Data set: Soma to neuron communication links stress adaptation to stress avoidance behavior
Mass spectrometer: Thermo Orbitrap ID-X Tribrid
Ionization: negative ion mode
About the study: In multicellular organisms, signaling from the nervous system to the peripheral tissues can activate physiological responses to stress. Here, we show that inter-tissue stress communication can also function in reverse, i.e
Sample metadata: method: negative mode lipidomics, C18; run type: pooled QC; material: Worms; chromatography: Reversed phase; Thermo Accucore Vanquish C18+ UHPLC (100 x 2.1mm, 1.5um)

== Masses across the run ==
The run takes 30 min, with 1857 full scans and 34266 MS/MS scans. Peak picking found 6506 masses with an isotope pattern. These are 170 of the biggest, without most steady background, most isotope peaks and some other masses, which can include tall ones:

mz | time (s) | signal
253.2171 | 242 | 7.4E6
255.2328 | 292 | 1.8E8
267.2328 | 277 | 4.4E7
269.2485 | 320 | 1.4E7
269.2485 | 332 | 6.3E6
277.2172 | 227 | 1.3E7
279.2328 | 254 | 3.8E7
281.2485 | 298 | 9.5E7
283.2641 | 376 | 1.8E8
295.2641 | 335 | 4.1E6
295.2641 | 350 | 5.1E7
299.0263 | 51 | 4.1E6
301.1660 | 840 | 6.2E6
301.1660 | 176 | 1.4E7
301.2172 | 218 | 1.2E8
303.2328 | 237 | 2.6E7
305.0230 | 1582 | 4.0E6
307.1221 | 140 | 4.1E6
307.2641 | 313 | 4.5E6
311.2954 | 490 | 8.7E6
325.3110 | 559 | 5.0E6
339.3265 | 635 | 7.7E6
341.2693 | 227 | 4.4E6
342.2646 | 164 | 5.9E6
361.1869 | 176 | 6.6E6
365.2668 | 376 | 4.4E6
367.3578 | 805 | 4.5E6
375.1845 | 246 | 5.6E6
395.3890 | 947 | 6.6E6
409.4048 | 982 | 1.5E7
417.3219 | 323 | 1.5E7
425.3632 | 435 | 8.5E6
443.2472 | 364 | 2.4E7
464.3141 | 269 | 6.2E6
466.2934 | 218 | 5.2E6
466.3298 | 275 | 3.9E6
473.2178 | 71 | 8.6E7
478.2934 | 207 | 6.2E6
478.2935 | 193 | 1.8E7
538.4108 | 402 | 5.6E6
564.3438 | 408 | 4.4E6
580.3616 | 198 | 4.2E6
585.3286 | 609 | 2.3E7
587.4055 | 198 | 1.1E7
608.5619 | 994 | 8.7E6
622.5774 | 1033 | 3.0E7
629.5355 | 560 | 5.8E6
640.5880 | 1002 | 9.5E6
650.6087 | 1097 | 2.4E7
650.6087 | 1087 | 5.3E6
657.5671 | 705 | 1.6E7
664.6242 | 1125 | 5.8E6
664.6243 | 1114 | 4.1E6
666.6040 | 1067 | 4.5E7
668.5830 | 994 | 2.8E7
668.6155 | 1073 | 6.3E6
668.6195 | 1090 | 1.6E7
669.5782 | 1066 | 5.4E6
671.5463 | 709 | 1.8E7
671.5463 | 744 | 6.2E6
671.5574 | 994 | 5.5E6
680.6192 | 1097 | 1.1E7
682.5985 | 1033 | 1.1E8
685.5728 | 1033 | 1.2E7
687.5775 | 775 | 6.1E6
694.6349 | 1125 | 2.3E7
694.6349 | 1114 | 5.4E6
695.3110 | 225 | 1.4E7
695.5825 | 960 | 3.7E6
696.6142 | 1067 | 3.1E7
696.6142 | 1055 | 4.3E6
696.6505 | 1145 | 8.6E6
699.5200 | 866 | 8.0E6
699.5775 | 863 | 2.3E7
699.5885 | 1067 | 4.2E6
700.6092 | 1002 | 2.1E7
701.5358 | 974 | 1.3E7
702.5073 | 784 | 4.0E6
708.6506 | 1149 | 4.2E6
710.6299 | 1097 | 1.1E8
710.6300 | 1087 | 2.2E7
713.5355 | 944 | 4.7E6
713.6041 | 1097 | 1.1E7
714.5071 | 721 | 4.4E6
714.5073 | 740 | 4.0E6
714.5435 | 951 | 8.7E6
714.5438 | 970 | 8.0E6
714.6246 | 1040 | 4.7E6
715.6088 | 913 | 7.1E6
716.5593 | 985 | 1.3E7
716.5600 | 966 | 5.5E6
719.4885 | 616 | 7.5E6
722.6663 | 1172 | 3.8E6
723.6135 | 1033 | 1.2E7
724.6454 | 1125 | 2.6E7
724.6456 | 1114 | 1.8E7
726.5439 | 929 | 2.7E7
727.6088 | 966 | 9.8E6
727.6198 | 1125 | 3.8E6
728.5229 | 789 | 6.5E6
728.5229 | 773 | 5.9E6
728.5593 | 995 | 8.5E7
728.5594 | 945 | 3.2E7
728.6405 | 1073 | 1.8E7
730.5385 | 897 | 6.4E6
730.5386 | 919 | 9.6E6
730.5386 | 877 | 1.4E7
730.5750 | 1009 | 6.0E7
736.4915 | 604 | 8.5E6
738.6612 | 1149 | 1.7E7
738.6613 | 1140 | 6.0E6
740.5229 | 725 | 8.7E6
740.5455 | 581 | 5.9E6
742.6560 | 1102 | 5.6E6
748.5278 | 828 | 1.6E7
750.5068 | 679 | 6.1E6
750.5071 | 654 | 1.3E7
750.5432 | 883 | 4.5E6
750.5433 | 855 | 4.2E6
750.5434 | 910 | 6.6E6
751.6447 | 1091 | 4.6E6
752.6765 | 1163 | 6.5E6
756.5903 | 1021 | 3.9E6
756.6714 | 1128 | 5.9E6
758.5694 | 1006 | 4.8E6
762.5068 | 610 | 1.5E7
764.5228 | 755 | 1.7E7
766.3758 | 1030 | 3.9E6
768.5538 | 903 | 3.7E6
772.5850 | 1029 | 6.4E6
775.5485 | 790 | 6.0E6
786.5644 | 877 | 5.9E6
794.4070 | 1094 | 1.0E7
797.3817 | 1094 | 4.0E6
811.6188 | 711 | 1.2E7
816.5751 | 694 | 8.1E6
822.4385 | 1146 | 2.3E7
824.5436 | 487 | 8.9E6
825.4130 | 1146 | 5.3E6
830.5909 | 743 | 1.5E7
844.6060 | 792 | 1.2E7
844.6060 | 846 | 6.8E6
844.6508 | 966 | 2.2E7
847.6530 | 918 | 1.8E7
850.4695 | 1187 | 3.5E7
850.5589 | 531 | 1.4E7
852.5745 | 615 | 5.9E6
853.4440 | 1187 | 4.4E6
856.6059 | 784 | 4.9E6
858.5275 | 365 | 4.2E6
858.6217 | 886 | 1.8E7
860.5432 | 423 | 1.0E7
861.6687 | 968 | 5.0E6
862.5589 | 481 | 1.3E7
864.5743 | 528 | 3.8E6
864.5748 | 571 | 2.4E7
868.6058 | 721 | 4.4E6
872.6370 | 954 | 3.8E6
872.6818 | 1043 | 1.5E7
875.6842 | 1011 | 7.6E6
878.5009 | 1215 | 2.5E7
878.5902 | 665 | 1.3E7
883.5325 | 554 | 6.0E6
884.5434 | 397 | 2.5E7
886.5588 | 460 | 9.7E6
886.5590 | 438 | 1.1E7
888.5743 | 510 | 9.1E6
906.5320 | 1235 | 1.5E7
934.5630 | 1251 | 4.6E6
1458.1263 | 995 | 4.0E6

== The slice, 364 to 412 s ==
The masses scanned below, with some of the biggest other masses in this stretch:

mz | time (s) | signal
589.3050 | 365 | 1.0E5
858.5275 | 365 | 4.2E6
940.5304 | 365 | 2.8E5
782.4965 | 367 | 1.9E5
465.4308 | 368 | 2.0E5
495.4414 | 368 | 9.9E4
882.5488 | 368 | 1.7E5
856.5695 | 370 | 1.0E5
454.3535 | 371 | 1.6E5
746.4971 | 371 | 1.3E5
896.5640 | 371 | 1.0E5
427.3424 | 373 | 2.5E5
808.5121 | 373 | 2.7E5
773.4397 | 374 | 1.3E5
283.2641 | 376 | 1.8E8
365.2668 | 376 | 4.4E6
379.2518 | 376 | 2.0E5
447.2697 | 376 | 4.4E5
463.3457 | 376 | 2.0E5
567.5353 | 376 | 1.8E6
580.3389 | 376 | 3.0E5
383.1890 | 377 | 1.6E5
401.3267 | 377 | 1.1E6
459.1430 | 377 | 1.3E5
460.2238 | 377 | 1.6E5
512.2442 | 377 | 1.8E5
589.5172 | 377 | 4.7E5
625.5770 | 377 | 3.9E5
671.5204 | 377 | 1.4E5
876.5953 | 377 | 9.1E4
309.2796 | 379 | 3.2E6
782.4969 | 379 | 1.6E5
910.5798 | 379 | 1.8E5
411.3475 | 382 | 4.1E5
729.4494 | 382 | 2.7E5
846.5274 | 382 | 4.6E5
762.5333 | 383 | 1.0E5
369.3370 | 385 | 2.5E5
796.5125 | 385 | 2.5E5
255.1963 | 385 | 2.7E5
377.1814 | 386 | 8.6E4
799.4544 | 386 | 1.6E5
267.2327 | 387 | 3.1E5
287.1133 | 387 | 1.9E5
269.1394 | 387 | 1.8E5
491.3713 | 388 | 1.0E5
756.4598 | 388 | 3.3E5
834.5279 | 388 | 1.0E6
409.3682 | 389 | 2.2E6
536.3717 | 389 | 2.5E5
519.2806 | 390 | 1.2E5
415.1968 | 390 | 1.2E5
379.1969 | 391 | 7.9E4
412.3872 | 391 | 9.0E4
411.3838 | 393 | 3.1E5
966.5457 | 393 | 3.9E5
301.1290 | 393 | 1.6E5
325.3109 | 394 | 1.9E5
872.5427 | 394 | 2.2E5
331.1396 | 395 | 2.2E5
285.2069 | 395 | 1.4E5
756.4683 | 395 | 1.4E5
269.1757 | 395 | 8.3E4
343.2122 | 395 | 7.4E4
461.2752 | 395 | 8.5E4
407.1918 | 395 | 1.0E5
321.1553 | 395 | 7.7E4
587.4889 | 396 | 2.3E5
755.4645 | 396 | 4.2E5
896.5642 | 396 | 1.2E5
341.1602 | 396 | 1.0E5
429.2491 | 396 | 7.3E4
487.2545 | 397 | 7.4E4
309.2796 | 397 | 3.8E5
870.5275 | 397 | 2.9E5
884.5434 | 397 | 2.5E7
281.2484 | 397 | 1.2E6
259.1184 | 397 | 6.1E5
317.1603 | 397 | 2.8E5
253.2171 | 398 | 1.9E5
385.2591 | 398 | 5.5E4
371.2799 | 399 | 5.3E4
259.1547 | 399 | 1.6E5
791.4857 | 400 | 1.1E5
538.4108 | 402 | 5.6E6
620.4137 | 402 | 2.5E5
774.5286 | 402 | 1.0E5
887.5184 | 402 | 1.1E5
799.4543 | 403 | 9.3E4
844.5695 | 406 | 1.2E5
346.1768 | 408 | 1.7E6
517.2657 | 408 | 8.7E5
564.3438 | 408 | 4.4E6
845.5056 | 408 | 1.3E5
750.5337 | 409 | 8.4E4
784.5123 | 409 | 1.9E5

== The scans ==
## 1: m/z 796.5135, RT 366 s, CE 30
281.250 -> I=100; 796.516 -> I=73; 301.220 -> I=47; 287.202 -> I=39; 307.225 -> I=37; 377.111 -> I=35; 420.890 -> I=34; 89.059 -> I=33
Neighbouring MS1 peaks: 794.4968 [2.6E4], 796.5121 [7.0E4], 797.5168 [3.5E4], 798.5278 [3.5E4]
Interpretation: Tentative composition C43H75NO10P-. This scan alone may not settle the call.

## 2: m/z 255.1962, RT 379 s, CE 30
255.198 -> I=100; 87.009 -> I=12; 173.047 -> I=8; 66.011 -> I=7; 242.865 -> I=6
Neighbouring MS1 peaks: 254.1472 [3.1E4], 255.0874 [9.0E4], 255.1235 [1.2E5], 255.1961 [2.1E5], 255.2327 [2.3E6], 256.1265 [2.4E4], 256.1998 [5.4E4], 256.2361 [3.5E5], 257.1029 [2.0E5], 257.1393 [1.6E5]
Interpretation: Tentative composition C15H27O3-. Estimated probability 0.86. The spectrum may be mixed.
Peak formulas, by exact mass:
255.198 C15H27O3- precursor
87.009 C3H3O3-
66.011 C4H2O-•

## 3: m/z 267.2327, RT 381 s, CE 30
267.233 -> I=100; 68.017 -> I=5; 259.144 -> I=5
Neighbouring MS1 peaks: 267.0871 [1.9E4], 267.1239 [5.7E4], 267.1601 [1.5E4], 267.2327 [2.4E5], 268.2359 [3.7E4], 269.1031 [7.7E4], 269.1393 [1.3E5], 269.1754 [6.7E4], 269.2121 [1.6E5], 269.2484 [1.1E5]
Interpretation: Composition C17H31O2-; not identified further. This scan alone may not settle the call.

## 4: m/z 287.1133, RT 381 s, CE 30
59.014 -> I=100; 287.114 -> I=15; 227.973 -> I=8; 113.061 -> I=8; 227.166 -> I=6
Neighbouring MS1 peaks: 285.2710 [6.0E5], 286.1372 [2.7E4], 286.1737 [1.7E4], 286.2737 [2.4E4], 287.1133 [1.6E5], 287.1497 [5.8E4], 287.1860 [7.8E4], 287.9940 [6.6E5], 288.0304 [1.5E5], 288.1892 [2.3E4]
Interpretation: Tentative composition C13H19O7-. Estimated probability 0.66.
Peak formulas, by exact mass:
287.114 C13H19O7- precursor
113.061 C6H9O2-
59.014 C2H3O2-

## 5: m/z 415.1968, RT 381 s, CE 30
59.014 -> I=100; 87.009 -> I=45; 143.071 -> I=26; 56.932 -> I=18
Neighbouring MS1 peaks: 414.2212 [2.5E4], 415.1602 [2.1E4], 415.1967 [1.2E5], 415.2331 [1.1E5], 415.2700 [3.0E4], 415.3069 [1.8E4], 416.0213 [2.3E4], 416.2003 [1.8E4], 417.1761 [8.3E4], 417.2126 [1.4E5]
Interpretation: Tentative composition C20H31O9-. Estimated probability 0.71. The spectrum may be mixed.
Peak formulas, by exact mass:
143.071 C7H11O3-
87.009 C3H3O3-
59.014 C2H3O2-

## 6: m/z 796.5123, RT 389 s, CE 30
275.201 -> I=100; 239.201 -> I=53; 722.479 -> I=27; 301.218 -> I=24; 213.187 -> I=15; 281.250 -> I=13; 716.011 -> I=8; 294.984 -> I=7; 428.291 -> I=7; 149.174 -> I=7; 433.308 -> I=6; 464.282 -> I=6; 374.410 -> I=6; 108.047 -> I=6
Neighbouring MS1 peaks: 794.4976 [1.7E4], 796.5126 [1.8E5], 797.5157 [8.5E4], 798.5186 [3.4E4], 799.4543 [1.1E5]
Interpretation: [M+CH3COO]- of PC 15:1_18:4, C41H72NO8P (rule-based lipid annotation).
Peak formulas, by exact mass:
722.479 C40H69NO8P- (loss of C3H6O2)
433.308 C23H46O5P-
301.218 C20H29O2-
275.201 C18H27O2-
239.201 C15H27O2-
213.187 C13H25O2-

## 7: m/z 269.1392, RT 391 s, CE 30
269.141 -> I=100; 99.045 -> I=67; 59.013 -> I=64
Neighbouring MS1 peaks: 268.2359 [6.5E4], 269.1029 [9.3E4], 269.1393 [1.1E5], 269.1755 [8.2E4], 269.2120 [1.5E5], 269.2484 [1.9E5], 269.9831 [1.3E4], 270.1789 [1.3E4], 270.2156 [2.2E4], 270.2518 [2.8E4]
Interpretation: Tentative composition C14H21O5-. This scan alone may not settle the call. Estimated probability 0.85. The spectrum may be mixed.
Peak formulas, by exact mass:
269.141 C14H21O5- precursor
99.045 C5H7O2-
59.013 C2H3O2-

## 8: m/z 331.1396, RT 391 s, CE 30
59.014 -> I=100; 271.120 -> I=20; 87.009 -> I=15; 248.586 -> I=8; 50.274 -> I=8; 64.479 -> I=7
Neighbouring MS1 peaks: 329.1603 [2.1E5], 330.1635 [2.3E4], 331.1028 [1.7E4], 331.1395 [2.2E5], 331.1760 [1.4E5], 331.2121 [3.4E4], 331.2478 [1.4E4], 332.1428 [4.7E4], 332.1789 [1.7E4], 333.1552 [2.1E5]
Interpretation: Composition C15H23O8-; not identified further. Estimated probability 0.99.
Peak formulas, by exact mass:
87.009 C3H3O3-
59.014 C2H3O2-

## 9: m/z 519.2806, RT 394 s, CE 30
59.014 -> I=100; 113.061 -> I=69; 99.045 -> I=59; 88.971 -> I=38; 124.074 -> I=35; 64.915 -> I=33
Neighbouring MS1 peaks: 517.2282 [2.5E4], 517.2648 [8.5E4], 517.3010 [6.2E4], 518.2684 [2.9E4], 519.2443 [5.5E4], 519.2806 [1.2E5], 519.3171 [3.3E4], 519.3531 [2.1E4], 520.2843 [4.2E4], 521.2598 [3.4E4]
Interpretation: Tentative composition C25H43O11-. This ion alone may not settle the call. Estimated probability 0.68.
Peak formulas, by exact mass:
113.061 C6H9O2-
99.045 C5H7O2-
59.014 C2H3O2-

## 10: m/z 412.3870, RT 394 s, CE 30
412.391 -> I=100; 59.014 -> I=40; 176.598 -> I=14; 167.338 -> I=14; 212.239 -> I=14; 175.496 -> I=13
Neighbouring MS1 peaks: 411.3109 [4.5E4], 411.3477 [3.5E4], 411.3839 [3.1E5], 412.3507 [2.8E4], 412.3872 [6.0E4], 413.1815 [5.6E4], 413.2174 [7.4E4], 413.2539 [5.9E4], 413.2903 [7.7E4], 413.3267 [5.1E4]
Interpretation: Tentative composition C26H51O3-. The selected precursor is its M+1 isotope peak. The spectrum may be mixed.

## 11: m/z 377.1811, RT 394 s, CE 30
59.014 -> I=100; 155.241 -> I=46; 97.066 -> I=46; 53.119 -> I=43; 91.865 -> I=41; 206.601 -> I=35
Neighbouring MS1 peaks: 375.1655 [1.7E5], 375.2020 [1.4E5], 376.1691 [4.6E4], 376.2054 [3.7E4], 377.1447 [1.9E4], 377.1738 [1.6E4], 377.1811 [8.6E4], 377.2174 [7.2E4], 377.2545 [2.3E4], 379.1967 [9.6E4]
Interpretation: Tentative composition C17H29O9-. Some main peaks are unassigned, so the spectrum may be mixed. The spectrum may be mixed.

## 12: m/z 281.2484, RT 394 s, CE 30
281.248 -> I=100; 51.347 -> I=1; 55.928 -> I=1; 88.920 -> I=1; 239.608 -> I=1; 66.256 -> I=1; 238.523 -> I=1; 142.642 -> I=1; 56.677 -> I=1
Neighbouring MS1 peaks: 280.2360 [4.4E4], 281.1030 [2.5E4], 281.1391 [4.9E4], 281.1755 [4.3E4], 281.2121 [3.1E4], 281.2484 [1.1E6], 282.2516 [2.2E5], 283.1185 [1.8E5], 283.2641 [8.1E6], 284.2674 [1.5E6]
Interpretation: Composition C18H33O2-; not identified further. This scan alone may not settle the call.

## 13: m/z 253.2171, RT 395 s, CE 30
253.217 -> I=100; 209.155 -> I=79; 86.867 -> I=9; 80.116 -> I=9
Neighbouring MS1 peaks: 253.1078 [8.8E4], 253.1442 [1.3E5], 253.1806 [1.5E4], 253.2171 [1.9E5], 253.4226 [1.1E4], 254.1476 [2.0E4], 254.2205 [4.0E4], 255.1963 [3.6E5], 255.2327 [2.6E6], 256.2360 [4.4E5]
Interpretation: C16H29O2-; most likely C16H30O2 as [M-H]-. No structure assigned. Estimated probability 0.82. The spectrum may be mixed.
Peak formulas, by exact mass:
253.217 C16H29O2- precursor
209.155 C13H21O2- (loss of C3H8)

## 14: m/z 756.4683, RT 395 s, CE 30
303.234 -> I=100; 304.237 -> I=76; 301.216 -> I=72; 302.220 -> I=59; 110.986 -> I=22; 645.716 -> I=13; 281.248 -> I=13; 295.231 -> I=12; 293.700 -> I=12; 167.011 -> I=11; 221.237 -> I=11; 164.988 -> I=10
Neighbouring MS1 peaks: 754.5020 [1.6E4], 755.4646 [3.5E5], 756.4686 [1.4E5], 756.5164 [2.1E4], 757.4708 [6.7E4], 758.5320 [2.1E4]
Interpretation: C44H68O8P-; most likely C44H69O8P as [M-H]-. No structure assigned. Estimated probability 0.93. Likely class: Glycerophospholipids. The selected precursor is its M+1 isotope peak.

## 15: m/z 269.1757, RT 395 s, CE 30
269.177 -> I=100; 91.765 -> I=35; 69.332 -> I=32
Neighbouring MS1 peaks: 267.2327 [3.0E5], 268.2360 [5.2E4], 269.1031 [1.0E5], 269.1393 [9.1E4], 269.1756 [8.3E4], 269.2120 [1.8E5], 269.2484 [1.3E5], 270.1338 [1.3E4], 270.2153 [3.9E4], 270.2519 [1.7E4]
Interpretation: Tentative composition C15H25O4-. This scan alone may not settle the call. The spectrum may be mixed.

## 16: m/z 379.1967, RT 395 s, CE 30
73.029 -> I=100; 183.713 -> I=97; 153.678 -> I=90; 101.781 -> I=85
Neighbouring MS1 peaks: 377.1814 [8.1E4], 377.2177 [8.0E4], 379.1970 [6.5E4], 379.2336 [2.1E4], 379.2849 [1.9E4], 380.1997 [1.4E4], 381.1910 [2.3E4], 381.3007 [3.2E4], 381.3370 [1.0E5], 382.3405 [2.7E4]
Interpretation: Composition C17H31O9-; not identified further. This ion alone may not settle the call. Some main peaks are unassigned, so the spectrum may be mixed.

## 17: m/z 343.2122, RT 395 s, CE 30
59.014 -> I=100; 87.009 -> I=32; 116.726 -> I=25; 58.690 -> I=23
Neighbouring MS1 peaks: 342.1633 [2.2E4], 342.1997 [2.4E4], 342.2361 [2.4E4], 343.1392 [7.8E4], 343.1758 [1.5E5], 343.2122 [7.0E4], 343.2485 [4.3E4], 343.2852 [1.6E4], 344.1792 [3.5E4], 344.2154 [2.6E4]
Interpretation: Composition C18H31O6-; not identified further. Estimated probability 0.98. The spectrum may be mixed.
Peak formulas, by exact mass:
87.009 C3H3O3-
59.014 C2H3O2-

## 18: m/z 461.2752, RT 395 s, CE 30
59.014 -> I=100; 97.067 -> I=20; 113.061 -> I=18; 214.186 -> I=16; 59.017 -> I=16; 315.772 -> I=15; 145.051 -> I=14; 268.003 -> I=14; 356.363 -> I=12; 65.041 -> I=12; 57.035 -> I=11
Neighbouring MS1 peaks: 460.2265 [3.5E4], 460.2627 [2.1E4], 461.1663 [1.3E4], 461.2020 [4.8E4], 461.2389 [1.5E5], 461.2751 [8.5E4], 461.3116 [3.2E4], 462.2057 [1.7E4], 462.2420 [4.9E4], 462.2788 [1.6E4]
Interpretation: Tentative composition C23H41O9-. This ion alone may not settle the call. Estimated probability 0.62. The spectrum may be mixed.
Peak formulas, by exact mass:
145.051 C6H9O4-
113.061 C6H9O2-
97.067 C6H9O-
59.014 C2H3O2-
57.035 C3H5O-

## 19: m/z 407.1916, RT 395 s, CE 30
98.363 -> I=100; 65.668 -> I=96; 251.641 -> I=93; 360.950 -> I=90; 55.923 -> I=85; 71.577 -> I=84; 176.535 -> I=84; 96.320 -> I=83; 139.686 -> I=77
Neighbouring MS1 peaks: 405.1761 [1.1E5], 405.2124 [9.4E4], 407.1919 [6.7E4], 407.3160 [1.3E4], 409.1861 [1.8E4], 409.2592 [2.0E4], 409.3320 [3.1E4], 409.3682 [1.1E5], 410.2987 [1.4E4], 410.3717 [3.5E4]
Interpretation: Tentative composition C18H31O10-. This scan alone may not settle the call. Some main peaks are unassigned, so the spectrum may be mixed.

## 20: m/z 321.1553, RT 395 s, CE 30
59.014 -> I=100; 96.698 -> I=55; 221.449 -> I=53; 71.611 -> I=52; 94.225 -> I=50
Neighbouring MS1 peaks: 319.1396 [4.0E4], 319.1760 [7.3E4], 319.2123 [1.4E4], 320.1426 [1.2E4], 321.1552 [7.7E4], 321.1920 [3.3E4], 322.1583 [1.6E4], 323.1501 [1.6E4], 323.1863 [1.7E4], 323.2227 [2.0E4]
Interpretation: Composition C14H25O8-; not identified further. This scan alone may not settle the call. Some main peaks are unassigned, so the spectrum may be mixed.

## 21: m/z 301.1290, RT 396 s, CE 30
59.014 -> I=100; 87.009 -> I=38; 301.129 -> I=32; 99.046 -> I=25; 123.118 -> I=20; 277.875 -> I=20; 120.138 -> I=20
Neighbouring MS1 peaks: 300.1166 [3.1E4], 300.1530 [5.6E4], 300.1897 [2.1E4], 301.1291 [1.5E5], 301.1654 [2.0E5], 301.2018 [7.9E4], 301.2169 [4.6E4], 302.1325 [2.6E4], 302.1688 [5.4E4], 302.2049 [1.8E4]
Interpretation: Tentative composition C14H21O7-. Estimated probability 0.87. The spectrum may be mixed.
Peak formulas, by exact mass:
301.129 C14H21O7- precursor
123.118 C9H15-
99.046 C5H7O2-
87.009 C3H3O3-
59.014 C2H3O2-

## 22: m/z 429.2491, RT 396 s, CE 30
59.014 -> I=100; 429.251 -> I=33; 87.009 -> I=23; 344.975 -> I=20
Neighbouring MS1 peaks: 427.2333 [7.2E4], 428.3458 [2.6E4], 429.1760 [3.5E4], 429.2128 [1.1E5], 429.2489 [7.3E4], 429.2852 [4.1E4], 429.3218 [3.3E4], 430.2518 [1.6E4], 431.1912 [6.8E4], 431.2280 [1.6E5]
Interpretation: Tentative composition C22H37O8-. Estimated probability 0.90. The spectrum may be mixed.
Peak formulas, by exact mass:
429.251 C22H37O8- precursor
87.009 C3H3O3-
59.014 C2H3O2-

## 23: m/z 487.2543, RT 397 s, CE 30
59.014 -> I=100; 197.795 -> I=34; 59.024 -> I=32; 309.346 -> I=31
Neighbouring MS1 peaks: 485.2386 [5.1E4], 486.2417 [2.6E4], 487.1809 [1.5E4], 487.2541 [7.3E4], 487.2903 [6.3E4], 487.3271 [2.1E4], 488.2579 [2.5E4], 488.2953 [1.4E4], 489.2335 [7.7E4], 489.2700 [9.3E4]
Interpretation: Composition C24H39O10-; not identified further. This scan alone may not settle the call. Estimated probability 0.92. The spectrum may be mixed.
Peak formulas, by exact mass:
59.014 C2H3O2-

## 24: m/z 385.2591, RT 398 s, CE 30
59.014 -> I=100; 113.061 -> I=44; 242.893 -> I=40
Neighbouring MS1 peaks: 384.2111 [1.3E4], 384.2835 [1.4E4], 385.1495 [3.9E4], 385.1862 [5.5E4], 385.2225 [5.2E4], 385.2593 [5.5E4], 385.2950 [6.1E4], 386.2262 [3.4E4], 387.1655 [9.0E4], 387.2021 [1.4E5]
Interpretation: Composition C21H37O6-; not identified further. Estimated probability 0.90.
Peak formulas, by exact mass:
113.061 C6H9O2-
59.014 C2H3O2-

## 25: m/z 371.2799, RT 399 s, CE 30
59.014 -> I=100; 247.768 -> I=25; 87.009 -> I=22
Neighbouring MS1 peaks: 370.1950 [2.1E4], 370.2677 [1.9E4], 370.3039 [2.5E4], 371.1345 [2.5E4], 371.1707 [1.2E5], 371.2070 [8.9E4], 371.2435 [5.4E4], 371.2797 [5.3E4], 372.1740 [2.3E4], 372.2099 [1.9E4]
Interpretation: Composition C21H39O5-; not identified further. Estimated probability 0.91.
Peak formulas, by exact mass:
87.009 C3H3O3-
59.014 C2H3O2-

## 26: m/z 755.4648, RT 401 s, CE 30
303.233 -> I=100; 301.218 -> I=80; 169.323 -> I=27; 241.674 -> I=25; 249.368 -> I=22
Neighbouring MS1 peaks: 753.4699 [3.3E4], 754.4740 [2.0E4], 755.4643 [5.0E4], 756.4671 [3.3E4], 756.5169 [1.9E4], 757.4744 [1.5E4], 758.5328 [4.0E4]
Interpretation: C44H68O8P-; most likely C44H69O8P as [M-H]-. No structure assigned. Estimated probability 0.93. Likely class: Glycerophospholipids. This scan alone may not settle the call.
Peak formulas, by exact mass:
303.233 C20H31O2-
301.218 C20H29O2-
Structure candidates for C44H69O8P [M-H]-, most likely first:
CCC=CCC=CCC=CCC=CCC=CCCCC(=O)OC(COC(=O)CCCC=CCC=CCC=CCC=CCCCCC)COP(=O)(O)OC (in silico), p=0.14
not listed, p=0.86

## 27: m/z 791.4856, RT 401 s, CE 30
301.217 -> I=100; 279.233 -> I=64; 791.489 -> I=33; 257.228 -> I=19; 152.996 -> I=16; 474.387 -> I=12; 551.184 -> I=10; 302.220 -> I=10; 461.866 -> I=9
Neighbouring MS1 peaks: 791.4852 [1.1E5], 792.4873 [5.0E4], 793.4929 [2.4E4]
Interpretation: Lipid: PG 18:2_20:5 (C44H73O10P, [M-H]-). Double-bond positions are not determined.
Peak formulas, by exact mass:
791.489 C44H72O10P- precursor
474.387 C34H50O-•
301.217 C20H29O2-
279.233 C18H31O2-
257.228 C19H29-
152.996 C3H6O5P-

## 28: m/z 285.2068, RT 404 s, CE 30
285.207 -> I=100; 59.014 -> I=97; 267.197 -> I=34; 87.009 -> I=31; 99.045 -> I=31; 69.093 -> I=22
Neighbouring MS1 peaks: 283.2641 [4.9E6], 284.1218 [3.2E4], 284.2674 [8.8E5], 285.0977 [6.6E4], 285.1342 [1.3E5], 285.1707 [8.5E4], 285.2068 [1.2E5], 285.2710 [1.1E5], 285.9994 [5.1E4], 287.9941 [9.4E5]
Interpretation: Composition C16H29O4-; not identified further. Estimated probability 0.99.
Peak formulas, by exact mass:
285.207 C16H29O4- precursor
267.197 C16H27O3- (loss of H2O)
99.045 C5H7O2-
87.009 C3H3O3-
59.014 C2H3O2-

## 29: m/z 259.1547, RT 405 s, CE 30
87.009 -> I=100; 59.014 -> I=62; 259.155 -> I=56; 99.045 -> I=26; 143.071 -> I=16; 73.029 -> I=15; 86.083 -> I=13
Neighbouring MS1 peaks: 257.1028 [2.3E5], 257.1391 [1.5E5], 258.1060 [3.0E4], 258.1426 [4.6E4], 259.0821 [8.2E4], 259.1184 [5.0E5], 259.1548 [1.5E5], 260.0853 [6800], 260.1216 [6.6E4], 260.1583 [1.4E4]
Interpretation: Composition C13H23O5-; not identified further. Estimated probability 1.00.
Peak formulas, by exact mass:
259.155 C13H23O5- precursor
143.071 C7H11O3-
99.045 C5H7O2-
87.009 C3H3O3-
73.029 C3H5O2-
59.014 C2H3O2-

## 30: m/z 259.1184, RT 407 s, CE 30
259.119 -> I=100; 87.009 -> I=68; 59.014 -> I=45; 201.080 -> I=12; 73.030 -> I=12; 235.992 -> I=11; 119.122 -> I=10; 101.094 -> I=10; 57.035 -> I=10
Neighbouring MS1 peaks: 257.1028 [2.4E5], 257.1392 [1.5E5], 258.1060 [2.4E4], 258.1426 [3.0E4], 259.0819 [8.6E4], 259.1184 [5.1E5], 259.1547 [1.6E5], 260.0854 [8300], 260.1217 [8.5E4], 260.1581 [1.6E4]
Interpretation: Composition C12H19O6-; not identified further. Estimated probability 0.99.
Peak formulas, by exact mass:
259.119 C12H19O6- precursor
87.009 C3H3O3-
73.030 C3H5O2-
59.014 C2H3O2-
57.035 C3H5O-

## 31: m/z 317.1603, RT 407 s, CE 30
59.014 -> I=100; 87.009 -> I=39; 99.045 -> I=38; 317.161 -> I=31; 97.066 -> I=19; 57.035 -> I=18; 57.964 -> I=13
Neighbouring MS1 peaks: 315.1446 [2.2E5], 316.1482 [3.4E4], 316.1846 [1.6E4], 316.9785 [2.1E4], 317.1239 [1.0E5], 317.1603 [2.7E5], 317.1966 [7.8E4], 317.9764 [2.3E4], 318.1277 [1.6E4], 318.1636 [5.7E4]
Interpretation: Composition C15H25O7-; not identified further. Estimated probability 0.92.
Peak formulas, by exact mass:
317.161 C15H25O7- precursor
99.045 C5H7O2-
97.066 C6H9O-
87.009 C3H3O3-
59.014 C2H3O2-
57.035 C3H5O-

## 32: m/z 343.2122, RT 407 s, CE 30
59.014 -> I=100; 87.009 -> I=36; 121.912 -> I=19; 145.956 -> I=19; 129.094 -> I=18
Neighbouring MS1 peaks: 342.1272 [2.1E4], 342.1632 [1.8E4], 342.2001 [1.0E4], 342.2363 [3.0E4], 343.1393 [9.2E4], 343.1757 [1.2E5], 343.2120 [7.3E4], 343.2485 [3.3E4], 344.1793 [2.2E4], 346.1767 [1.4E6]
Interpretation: Composition C18H31O6-; not identified further. Estimated probability 0.93.
Peak formulas, by exact mass:
87.009 C3H3O3-
59.014 C2H3O2-

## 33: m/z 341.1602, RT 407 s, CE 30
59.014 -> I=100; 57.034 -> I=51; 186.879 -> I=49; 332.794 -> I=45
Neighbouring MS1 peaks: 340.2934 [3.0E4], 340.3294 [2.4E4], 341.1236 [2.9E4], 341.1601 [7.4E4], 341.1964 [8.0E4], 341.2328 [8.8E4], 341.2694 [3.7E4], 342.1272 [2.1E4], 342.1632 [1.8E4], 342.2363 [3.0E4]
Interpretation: Composition C17H25O7-; not identified further. Estimated probability 0.94.
Peak formulas, by exact mass:
59.014 C2H3O2-
57.034 C3H5O-

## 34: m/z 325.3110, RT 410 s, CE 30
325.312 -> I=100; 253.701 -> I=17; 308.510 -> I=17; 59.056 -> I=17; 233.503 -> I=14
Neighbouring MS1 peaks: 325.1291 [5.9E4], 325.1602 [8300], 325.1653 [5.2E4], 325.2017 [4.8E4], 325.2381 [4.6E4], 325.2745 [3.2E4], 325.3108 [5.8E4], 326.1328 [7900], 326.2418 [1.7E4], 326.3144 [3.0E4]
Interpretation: Tentative composition C21H41O2-. This scan alone may not settle the call. The spectrum may be mixed.

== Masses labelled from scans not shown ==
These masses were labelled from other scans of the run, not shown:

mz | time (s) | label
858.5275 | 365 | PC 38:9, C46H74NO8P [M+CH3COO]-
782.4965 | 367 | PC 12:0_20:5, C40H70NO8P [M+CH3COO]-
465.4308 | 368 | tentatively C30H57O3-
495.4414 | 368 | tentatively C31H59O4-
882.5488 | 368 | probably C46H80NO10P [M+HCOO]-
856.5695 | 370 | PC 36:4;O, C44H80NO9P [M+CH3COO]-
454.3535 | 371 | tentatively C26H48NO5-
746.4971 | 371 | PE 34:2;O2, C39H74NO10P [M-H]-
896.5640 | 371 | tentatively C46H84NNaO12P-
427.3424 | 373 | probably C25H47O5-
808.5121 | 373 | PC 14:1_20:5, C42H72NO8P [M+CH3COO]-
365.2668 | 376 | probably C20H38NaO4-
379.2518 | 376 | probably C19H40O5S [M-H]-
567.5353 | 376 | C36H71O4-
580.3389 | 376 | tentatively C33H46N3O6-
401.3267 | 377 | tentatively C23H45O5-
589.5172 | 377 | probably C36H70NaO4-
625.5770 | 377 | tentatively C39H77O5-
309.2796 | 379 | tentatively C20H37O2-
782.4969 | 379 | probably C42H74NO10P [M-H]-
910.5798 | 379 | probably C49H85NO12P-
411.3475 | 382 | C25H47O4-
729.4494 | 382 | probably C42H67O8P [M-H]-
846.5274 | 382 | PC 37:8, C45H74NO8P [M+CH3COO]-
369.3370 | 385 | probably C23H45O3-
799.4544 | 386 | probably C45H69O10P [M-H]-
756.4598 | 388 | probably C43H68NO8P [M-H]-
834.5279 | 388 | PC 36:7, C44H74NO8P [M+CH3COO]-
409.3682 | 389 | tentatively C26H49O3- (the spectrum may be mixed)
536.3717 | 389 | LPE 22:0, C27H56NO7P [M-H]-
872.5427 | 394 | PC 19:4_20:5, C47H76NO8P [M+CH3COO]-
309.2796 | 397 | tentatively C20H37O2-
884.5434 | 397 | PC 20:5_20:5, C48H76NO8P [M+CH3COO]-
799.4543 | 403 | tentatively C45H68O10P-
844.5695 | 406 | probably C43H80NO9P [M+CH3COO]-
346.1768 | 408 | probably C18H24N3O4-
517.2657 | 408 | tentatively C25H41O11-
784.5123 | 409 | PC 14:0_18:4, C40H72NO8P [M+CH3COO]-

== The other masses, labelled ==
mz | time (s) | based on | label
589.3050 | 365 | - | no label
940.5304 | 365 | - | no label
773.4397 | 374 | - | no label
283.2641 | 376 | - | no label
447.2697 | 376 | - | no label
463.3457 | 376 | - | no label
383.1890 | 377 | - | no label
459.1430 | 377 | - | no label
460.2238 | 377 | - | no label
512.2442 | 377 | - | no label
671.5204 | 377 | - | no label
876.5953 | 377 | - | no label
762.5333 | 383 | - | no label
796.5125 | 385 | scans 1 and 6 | PC 15:1_18:4, C41H72NO8P [M+CH3COO]-
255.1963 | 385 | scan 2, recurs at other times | tentatively C15H27O3- (the spectrum may be mixed) (perhaps background, or a peak's tail)
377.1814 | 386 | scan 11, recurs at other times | tentatively C17H29O9- (the spectrum may be mixed) (perhaps background, or a peak's tail)
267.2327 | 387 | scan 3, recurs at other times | probably C17H31O2- (perhaps background, or a peak's tail)
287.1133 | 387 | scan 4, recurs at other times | tentatively C13H19O7- (perhaps background, or a peak's tail)
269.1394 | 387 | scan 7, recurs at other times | tentatively C14H21O5- (the spectrum may be mixed) (perhaps background, or a peak's tail)
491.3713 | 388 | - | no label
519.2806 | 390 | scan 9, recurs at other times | tentatively C25H43O11- (perhaps background, or a peak's tail)
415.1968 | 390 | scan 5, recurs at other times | tentatively C20H31O9- (the spectrum may be mixed) (perhaps background, or a peak's tail)
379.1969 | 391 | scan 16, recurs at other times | probably C17H31O9- (the spectrum may be mixed) (perhaps background, or a peak's tail)
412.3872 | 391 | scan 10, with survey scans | probably an isotope peak of 411.3838
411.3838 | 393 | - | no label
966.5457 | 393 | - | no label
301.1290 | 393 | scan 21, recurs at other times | tentatively C14H21O7- (the spectrum may be mixed) (perhaps background, or a peak's tail)
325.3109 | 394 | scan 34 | tentatively C21H41O2- (the spectrum may be mixed)
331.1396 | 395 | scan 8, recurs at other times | C15H23O8- (perhaps background, or a peak's tail)
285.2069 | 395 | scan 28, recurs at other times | C16H29O4- (perhaps background, or a peak's tail)
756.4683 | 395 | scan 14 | perhaps an isotope peak of C44H68O8P-
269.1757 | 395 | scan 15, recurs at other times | tentatively C15H25O4- (the spectrum may be mixed) (perhaps background, or a peak's tail)
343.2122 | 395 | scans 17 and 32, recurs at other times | C18H31O6- (the spectrum may be mixed) (perhaps background, or a peak's tail)
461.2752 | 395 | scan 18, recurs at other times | tentatively C23H41O9- (the spectrum may be mixed) (perhaps background, or a peak's tail)
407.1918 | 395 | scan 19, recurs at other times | tentatively C18H31O10- (the spectrum may be mixed) (perhaps background, or a peak's tail)
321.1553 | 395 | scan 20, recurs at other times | probably C14H25O8- (the spectrum may be mixed) (perhaps background, or a peak's tail)
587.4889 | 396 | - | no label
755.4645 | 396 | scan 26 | probably C44H69O8P [M-H]-
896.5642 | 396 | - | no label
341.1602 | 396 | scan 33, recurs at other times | C17H25O7- (perhaps background, or a peak's tail)
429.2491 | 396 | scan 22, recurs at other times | tentatively C22H37O8- (the spectrum may be mixed) (perhaps background, or a peak's tail)
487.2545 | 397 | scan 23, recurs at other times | probably C24H39O10- (the spectrum may be mixed) (perhaps background, or a peak's tail)
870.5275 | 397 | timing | probably [M+HCOO]- of the molecule that gives 884.5434 (PC 20:5_20:5)
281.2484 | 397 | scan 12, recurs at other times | probably C18H33O2- (perhaps background, or a peak's tail)
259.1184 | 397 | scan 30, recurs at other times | C12H19O6- (perhaps background, or a peak's tail)
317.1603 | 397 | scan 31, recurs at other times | C15H25O7- (perhaps background, or a peak's tail)
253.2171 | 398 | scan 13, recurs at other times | probably C16H30O2 [M-H]- (the spectrum may be mixed) (perhaps background, or a peak's tail)
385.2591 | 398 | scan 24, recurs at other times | C21H37O6- (perhaps background, or a peak's tail)
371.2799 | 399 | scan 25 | C21H39O5-
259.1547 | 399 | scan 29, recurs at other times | C13H23O5- (perhaps background, or a peak's tail)
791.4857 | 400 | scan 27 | PG 18:2_20:5 or its isomer BMP, C44H73O10P [M-H]-
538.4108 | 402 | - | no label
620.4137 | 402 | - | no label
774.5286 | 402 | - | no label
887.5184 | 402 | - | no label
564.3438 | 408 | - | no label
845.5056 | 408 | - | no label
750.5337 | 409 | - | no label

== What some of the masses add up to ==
- At 397 s, 2 masses probably come from one molecule, PC 20:5_20:5 (C48H76NO8P): 884.5434 [M+CH3COO]- and 870.5275 [M+HCOO]-.